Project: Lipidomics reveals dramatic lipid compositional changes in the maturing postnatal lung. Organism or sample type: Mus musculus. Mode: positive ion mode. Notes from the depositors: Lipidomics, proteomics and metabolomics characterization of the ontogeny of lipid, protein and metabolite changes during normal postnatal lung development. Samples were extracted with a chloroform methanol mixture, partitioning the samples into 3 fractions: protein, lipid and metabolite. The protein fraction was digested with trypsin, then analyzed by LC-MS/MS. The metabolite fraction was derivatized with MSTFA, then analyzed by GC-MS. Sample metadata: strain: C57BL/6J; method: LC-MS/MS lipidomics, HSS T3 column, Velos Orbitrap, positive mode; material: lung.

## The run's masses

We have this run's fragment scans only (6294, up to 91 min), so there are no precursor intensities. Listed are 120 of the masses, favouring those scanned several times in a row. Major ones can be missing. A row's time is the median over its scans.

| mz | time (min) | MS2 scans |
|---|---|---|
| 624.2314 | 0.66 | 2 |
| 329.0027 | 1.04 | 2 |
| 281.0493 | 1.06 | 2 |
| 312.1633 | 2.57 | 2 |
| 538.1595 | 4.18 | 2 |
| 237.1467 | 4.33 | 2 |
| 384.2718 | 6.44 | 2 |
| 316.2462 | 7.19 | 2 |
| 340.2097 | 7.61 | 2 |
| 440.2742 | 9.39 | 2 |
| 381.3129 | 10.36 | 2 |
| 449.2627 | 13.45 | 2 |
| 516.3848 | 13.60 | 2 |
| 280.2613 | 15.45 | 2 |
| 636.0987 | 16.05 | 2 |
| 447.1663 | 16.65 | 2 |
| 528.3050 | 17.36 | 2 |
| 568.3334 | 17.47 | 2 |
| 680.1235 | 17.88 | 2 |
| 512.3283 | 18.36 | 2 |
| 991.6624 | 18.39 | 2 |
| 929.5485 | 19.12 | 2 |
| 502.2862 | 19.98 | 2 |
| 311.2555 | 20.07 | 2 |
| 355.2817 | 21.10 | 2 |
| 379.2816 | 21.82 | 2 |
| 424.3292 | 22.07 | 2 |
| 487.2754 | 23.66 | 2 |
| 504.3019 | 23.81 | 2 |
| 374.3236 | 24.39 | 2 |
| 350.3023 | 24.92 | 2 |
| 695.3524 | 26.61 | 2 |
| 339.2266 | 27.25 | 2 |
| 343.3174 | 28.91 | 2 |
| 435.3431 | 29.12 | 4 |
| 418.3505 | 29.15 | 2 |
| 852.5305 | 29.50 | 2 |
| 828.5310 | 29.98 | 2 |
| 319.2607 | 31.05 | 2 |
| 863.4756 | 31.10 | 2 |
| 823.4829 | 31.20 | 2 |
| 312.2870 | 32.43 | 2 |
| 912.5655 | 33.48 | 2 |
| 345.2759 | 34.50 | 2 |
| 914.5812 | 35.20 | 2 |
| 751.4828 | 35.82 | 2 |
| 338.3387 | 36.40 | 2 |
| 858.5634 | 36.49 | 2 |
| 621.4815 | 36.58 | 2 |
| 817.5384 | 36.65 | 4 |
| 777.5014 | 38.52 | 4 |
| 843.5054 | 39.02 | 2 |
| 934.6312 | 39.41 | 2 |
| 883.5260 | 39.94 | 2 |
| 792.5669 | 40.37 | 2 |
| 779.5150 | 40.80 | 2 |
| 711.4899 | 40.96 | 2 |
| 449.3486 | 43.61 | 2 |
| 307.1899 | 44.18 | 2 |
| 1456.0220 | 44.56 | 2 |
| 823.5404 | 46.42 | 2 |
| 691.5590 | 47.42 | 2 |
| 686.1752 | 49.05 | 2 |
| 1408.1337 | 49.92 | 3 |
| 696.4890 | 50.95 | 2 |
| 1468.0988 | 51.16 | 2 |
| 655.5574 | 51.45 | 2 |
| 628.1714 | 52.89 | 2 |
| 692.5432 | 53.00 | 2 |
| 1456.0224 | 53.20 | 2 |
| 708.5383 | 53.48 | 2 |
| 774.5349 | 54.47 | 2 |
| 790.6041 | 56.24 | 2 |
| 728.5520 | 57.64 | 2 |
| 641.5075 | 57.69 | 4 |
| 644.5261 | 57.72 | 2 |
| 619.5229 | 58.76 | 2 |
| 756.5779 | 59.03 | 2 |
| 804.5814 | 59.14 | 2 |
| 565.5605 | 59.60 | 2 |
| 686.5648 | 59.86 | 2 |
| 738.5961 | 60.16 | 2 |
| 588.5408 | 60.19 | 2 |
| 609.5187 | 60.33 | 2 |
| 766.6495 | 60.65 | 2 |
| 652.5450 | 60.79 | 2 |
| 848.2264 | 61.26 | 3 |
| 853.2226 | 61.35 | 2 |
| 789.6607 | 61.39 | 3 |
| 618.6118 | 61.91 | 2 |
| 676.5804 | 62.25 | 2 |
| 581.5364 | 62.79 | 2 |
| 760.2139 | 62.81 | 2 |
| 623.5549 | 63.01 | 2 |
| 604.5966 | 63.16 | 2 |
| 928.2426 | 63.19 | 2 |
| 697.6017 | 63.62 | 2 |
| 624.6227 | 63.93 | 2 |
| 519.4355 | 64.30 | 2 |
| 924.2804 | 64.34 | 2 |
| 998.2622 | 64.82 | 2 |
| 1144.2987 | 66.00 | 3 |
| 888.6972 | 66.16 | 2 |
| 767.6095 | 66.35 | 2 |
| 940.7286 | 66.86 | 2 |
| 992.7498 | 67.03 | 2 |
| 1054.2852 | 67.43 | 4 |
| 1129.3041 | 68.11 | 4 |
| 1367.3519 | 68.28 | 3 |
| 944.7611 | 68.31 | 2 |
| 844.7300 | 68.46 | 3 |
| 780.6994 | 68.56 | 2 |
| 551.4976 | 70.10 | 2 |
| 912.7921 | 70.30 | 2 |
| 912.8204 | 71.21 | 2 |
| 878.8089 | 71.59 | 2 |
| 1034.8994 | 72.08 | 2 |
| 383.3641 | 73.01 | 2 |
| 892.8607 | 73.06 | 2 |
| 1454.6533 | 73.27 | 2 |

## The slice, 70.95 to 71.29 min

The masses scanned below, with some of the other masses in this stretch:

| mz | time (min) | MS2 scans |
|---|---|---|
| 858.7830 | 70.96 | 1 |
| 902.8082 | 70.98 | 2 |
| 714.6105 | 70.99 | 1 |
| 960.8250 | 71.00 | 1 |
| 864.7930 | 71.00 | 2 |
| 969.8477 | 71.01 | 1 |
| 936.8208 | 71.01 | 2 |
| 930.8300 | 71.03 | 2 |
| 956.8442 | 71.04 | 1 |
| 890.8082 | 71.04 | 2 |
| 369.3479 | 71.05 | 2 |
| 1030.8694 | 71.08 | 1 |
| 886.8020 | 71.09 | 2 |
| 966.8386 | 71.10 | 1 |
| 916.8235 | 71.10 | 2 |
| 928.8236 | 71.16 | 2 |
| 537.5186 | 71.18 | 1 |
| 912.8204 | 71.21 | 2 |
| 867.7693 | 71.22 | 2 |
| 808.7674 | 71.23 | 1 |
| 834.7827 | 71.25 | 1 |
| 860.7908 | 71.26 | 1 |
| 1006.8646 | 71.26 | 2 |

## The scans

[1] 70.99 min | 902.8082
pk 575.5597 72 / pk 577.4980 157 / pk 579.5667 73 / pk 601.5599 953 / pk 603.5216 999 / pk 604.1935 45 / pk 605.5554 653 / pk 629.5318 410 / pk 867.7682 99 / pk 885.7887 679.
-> Ion formula C57H108NO6+; adduct and structure open. Class: Glycerolipids. This scan alone may not settle the call.
Assigned peaks: 579.5667 = C38H75O3+ | 629.5318 = C40H71NO4+• | 885.7887 = C57H105O6+ (loss of NH3)

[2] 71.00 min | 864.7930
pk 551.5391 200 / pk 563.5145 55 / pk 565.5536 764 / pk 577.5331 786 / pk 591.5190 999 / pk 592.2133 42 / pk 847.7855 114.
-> Tentative composition C54H106NO6+.
Assigned peaks: 565.5536 = C37H73O3+ | 591.5190 = C37H69NO4+•

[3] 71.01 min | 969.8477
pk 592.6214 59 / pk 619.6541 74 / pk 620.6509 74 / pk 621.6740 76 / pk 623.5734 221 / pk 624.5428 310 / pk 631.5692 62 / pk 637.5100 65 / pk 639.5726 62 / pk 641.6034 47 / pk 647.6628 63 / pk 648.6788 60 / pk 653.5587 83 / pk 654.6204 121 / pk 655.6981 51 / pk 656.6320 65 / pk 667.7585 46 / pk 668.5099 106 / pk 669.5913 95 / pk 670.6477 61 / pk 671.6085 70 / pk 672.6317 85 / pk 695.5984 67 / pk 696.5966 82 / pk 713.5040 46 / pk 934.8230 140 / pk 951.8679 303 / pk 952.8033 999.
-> Tentative composition C61H113N2O6+. Another ion of the same compound would help confirm this.

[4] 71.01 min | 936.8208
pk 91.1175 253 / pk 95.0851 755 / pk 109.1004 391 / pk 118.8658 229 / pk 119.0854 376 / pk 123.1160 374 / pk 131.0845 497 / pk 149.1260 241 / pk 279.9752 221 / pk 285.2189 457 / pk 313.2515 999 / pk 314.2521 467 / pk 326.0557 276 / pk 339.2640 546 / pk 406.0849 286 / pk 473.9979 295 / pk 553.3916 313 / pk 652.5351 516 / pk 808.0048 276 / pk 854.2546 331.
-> Low-mass fragments fit 131.0845 C10H11+, 123.1160 C9H15+, 119.0854 C9H11+, 109.1004 C8H13+, 95.0851 C7H11+. No formula scored well. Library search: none.

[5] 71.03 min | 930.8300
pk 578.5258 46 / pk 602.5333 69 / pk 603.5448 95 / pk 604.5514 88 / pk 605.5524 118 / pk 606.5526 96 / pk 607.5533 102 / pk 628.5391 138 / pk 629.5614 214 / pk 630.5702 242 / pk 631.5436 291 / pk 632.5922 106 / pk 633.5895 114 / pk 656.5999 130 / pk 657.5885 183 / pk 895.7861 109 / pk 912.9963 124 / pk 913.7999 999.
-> Ion formula C59H110NO6+; adduct and structure open. What was isolated is the M+2 isotope of that ion.

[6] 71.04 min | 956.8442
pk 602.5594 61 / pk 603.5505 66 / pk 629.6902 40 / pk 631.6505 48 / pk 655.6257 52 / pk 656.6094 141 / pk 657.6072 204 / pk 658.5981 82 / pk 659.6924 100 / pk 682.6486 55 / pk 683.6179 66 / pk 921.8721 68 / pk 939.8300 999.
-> Tentative composition C61H112NO6+. What was isolated is the M+2 isotope of that ion.

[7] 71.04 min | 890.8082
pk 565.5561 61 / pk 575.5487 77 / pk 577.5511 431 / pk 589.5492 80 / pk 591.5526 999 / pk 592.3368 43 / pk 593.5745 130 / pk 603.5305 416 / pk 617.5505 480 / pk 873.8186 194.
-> Ion formula C56H108NO6+; adduct and structure open. Class: Glycerolipids.
Assigned peaks: 577.5511 = C38H73O3+ | 589.5492 = C39H73O3+ | 603.5305 = C39H71O4+

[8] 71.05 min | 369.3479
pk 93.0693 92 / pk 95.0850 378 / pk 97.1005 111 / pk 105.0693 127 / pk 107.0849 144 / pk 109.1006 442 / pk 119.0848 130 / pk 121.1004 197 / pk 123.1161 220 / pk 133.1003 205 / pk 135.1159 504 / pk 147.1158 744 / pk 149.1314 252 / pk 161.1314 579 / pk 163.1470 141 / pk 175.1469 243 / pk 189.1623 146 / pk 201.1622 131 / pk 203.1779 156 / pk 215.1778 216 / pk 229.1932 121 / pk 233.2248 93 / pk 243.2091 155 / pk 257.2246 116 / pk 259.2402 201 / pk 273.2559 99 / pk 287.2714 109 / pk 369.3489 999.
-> Ion formula C27H45+; adduct and structure open. Class: Steroids and steroid derivatives.
Assigned peaks: 93.0693 = C7H9+ | 95.0850 = C7H11+ | 97.1005 = C7H13+ | 105.0693 = C8H9+ | 107.0849 = C8H11+ | 109.1006 = C8H13+ | 119.0848 = C9H11+ | 121.1004 = C9H13+ | 123.1161 = C9H15+ | 133.1003 = C10H13+ | 135.1159 = C10H15+ | 147.1158 = C11H15+ | 149.1314 = C11H17+ | 161.1314 = C12H17+ | 163.1470 = C12H19+ | 175.1469 = C13H19+ (loss of C14H26) | 189.1623 = C14H21+ (loss of C13H24) | 201.1622 = C15H21+ (loss of C12H24) | 203.1779 = C15H23+ (loss of C12H22) | 215.1778 = C16H23+ (loss of C11H22) | 229.1932 = C17H25+ (loss of C10H20) | 233.2248 = C17H29+ (loss of C10H16) | 243.2091 = C18H27+ (loss of C9H18) | 257.2246 = C19H29+ (loss of C8H16) | 259.2402 = C19H31+ (loss of C8H14) | 273.2559 = C20H33+ (loss of C7H12) | 287.2714 = C21H35+ (loss of C6H10) | 369.3489 = precursor

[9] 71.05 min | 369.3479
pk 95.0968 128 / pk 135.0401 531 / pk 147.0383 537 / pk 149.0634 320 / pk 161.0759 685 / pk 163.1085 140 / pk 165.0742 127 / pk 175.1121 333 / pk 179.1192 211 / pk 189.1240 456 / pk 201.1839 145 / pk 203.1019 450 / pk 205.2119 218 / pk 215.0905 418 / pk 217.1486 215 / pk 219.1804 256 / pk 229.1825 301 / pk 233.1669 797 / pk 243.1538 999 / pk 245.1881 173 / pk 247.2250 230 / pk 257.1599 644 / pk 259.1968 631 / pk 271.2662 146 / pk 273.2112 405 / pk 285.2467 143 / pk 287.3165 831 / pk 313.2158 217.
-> Ion formula C27H45+; adduct and structure open. This scan alone may not settle the call. Some main peaks are unassigned, so the spectrum may be mixed.

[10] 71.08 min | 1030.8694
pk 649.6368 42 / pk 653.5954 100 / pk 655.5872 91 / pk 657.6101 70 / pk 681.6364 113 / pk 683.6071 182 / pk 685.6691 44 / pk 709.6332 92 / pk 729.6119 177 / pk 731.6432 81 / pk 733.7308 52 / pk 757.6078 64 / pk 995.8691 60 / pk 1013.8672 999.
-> Tentative composition C67H116NO6+. Class: Glycerolipids.
Assigned peaks: 653.5954 = C48H77+ | 681.6364 = C43H85O5+ | 683.6071 = C49H79O+ | 729.6119 = C50H81O3+ | 757.6078 = C51H81O4+ | 1013.8672 = C67H115NO5+•

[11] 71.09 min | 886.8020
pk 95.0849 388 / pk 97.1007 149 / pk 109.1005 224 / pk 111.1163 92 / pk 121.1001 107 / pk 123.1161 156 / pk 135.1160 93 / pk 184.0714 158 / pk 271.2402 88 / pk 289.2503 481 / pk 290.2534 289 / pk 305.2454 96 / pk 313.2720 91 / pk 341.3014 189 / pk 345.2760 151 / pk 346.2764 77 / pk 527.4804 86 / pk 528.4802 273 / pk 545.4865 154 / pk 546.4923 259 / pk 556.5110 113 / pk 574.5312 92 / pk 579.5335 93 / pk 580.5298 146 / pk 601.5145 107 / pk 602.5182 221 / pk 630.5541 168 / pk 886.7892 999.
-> Low-mass fragments fit 135.1160 C10H15+, 123.1161 C9H15+, 121.1001 C9H13+, 111.1163 C8H15+, 109.1005 C8H13+, 97.1007 C7H13+, 95.0849 C7H11+. No formula scored well. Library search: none.

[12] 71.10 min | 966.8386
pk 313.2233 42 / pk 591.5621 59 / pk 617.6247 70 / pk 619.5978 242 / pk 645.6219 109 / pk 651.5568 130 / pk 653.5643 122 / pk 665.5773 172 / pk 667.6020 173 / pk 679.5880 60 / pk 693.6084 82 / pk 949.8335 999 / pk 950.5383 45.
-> Tentative composition C62H112NO6+. Some main peaks are unassigned, so the spectrum may be mixed.

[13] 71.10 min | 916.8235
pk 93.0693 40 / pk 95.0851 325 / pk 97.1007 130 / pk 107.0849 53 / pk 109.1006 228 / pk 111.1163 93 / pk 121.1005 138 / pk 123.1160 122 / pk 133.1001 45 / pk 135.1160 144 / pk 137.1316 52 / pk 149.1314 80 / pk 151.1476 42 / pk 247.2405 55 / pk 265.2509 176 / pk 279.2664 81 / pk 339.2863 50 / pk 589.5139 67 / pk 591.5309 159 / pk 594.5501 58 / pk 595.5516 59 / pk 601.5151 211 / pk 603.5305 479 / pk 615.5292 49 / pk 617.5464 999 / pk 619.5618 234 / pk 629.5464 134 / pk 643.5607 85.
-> Level 3: TG 55:3 | C58H106O6 | [M+NH4]+.
Assigned peaks: 93.0693 = C7H9+ | 95.0851 = C7H11+ | 97.1007 = C7H13+ | 107.0849 = C8H11+ | 109.1006 = C8H13+ | 111.1163 = C8H15+ | 121.1005 = C9H13+ | 123.1160 = C9H15+ | 133.1001 = C10H13+ | 135.1160 = C10H15+ | 137.1316 = C10H17+ | 149.1314 = C11H17+ | 151.1476 = C11H19+ | 247.2405 = C18H31+ | 265.2509 = C18H33O+ | 279.2664 = C19H35O+ | 339.2863 = C21H39O3+ | 589.5139 = C38H69O4+ | 591.5309 = C38H71O4+ | 601.5151 = C39H69O4+ | 603.5305 = C39H71O4+ | 615.5292 = C40H71O4+ | 617.5464 = C40H73O4+ | 619.5618 = C40H75O4+ | 629.5464 = C41H73O4+ | 643.5607 = C42H75O4+

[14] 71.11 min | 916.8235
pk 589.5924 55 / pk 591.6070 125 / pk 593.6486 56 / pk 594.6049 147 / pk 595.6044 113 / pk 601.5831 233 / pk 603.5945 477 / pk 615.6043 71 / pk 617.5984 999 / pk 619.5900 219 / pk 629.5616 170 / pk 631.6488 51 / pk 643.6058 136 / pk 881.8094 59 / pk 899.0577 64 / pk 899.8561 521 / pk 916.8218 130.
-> Tentative composition C58H110NO6+.

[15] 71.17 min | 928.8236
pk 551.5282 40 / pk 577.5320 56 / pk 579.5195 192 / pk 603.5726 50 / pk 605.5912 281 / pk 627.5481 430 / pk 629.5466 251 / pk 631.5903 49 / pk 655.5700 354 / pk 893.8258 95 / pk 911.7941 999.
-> Ion formula C59H110NO6+; adduct and structure open. This scan alone may not settle the call.

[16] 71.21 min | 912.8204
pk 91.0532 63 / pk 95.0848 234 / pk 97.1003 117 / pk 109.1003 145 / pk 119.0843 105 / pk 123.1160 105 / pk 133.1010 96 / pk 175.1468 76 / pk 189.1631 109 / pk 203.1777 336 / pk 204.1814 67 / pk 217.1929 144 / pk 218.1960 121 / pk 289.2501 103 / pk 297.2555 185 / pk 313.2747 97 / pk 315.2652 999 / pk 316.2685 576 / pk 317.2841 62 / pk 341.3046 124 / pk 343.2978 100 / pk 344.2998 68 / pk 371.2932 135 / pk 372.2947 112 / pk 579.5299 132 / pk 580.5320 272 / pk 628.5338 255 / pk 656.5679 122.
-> Low-mass fragments fit 133.1010 C10H13+, 123.1160 C9H15+, 119.0843 C9H11+, 109.1003 C8H13+, 97.1003 C7H13+, 95.0848 C7H11+, 91.0532 C7H7+. No formula scored well. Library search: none.

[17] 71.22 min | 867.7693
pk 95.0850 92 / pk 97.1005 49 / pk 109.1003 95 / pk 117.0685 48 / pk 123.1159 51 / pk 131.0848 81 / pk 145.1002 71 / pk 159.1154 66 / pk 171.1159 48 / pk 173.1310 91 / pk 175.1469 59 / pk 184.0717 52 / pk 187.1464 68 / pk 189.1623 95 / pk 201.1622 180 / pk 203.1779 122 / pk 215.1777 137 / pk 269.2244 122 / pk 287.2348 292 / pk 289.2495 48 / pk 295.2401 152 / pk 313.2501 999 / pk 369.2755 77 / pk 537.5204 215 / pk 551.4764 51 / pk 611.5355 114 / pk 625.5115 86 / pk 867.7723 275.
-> Low-mass fragments fit 173.1310 C13H17+, 159.1154 C12H15+, 145.1002 C11H13+, 131.0848 C10H11+, 123.1159 C9H15+, 109.1003 C8H13+, 95.0850 C7H11+. No formula scored well. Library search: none.

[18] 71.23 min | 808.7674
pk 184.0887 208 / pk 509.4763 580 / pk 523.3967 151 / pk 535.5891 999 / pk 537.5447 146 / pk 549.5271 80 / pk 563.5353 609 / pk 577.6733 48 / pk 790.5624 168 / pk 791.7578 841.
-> Tentative composition C51H102NO5+.

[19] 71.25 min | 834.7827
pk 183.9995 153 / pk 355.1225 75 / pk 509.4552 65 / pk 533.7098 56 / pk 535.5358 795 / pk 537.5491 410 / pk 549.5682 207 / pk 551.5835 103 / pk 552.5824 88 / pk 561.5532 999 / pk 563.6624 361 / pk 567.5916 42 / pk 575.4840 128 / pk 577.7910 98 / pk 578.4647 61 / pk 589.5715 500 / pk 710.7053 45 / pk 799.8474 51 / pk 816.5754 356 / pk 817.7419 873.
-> Tentative composition C53H104NO5+. This scan alone may not settle the call.

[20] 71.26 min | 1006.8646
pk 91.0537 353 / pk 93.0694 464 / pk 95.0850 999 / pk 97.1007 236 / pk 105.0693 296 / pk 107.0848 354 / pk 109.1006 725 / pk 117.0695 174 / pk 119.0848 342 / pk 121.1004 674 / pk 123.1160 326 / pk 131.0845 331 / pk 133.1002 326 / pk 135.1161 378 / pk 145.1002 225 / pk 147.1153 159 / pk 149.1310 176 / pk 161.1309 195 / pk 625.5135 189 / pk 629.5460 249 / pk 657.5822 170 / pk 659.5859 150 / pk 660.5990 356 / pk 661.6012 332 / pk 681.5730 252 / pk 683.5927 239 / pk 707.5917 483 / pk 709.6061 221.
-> Tentative composition C65H116NO6+.
Assigned peaks: 91.0537 = C7H7+ | 93.0694 = C7H9+ | 95.0850 = C7H11+ | 97.1007 = C7H13+ | 105.0693 = C8H9+ | 107.0848 = C8H11+ | 109.1006 = C8H13+ | 117.0695 = C9H9+ | 119.0848 = C9H11+ | 121.1004 = C9H13+ | 123.1160 = C9H15+ | 131.0845 = C10H11+ | 133.1002 = C10H13+ | 135.1161 = C10H15+ | 145.1002 = C11H13+ | 147.1153 = C11H15+ | 149.1310 = C11H17+ | 161.1309 = C12H17+ | 625.5135 = C41H69O4+ | 629.5460 = C41H73O4+ | 657.5822 = C46H75NO+• | 660.5990 = C43H80O4+• | 683.5927 = C45H79O4+ | 707.5917 = C47H79O4+ | 709.6061 = C47H81O4+

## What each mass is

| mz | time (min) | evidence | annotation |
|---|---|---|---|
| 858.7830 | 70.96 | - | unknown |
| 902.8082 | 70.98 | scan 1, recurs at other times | probably C57H108NO6+ (perhaps background, or a peak's tail) |
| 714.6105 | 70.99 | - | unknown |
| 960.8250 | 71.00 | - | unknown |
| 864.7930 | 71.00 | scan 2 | tentatively C54H106NO6+ |
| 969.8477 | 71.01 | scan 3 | tentatively C61H113N2O6+ |
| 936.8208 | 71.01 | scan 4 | unknown |
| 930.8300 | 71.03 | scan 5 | perhaps an isotope peak of C59H110NO6+ |
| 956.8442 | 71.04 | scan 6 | perhaps an isotope peak of C61H112NO6+ |
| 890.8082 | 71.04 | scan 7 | C56H108NO6+ |
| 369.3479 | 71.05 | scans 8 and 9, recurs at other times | C27H45+ (perhaps background, or a peak's tail) |
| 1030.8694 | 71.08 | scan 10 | tentatively C67H116NO6+ |
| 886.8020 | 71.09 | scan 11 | unknown |
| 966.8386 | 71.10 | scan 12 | tentatively C62H112NO6+ (the spectrum may be mixed) |
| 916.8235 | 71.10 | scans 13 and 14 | TG 55:3, C58H106O6 [M+NH4]+ |
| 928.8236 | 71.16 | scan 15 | probably C59H110NO6+ |
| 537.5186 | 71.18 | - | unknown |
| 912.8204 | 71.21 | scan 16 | unknown |
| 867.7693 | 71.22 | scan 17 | unknown |
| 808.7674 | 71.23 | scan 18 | tentatively C51H102NO5+ |
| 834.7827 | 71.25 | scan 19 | tentatively C53H104NO5+ |
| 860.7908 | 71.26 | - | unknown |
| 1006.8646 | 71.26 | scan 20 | tentatively C65H116NO6+ |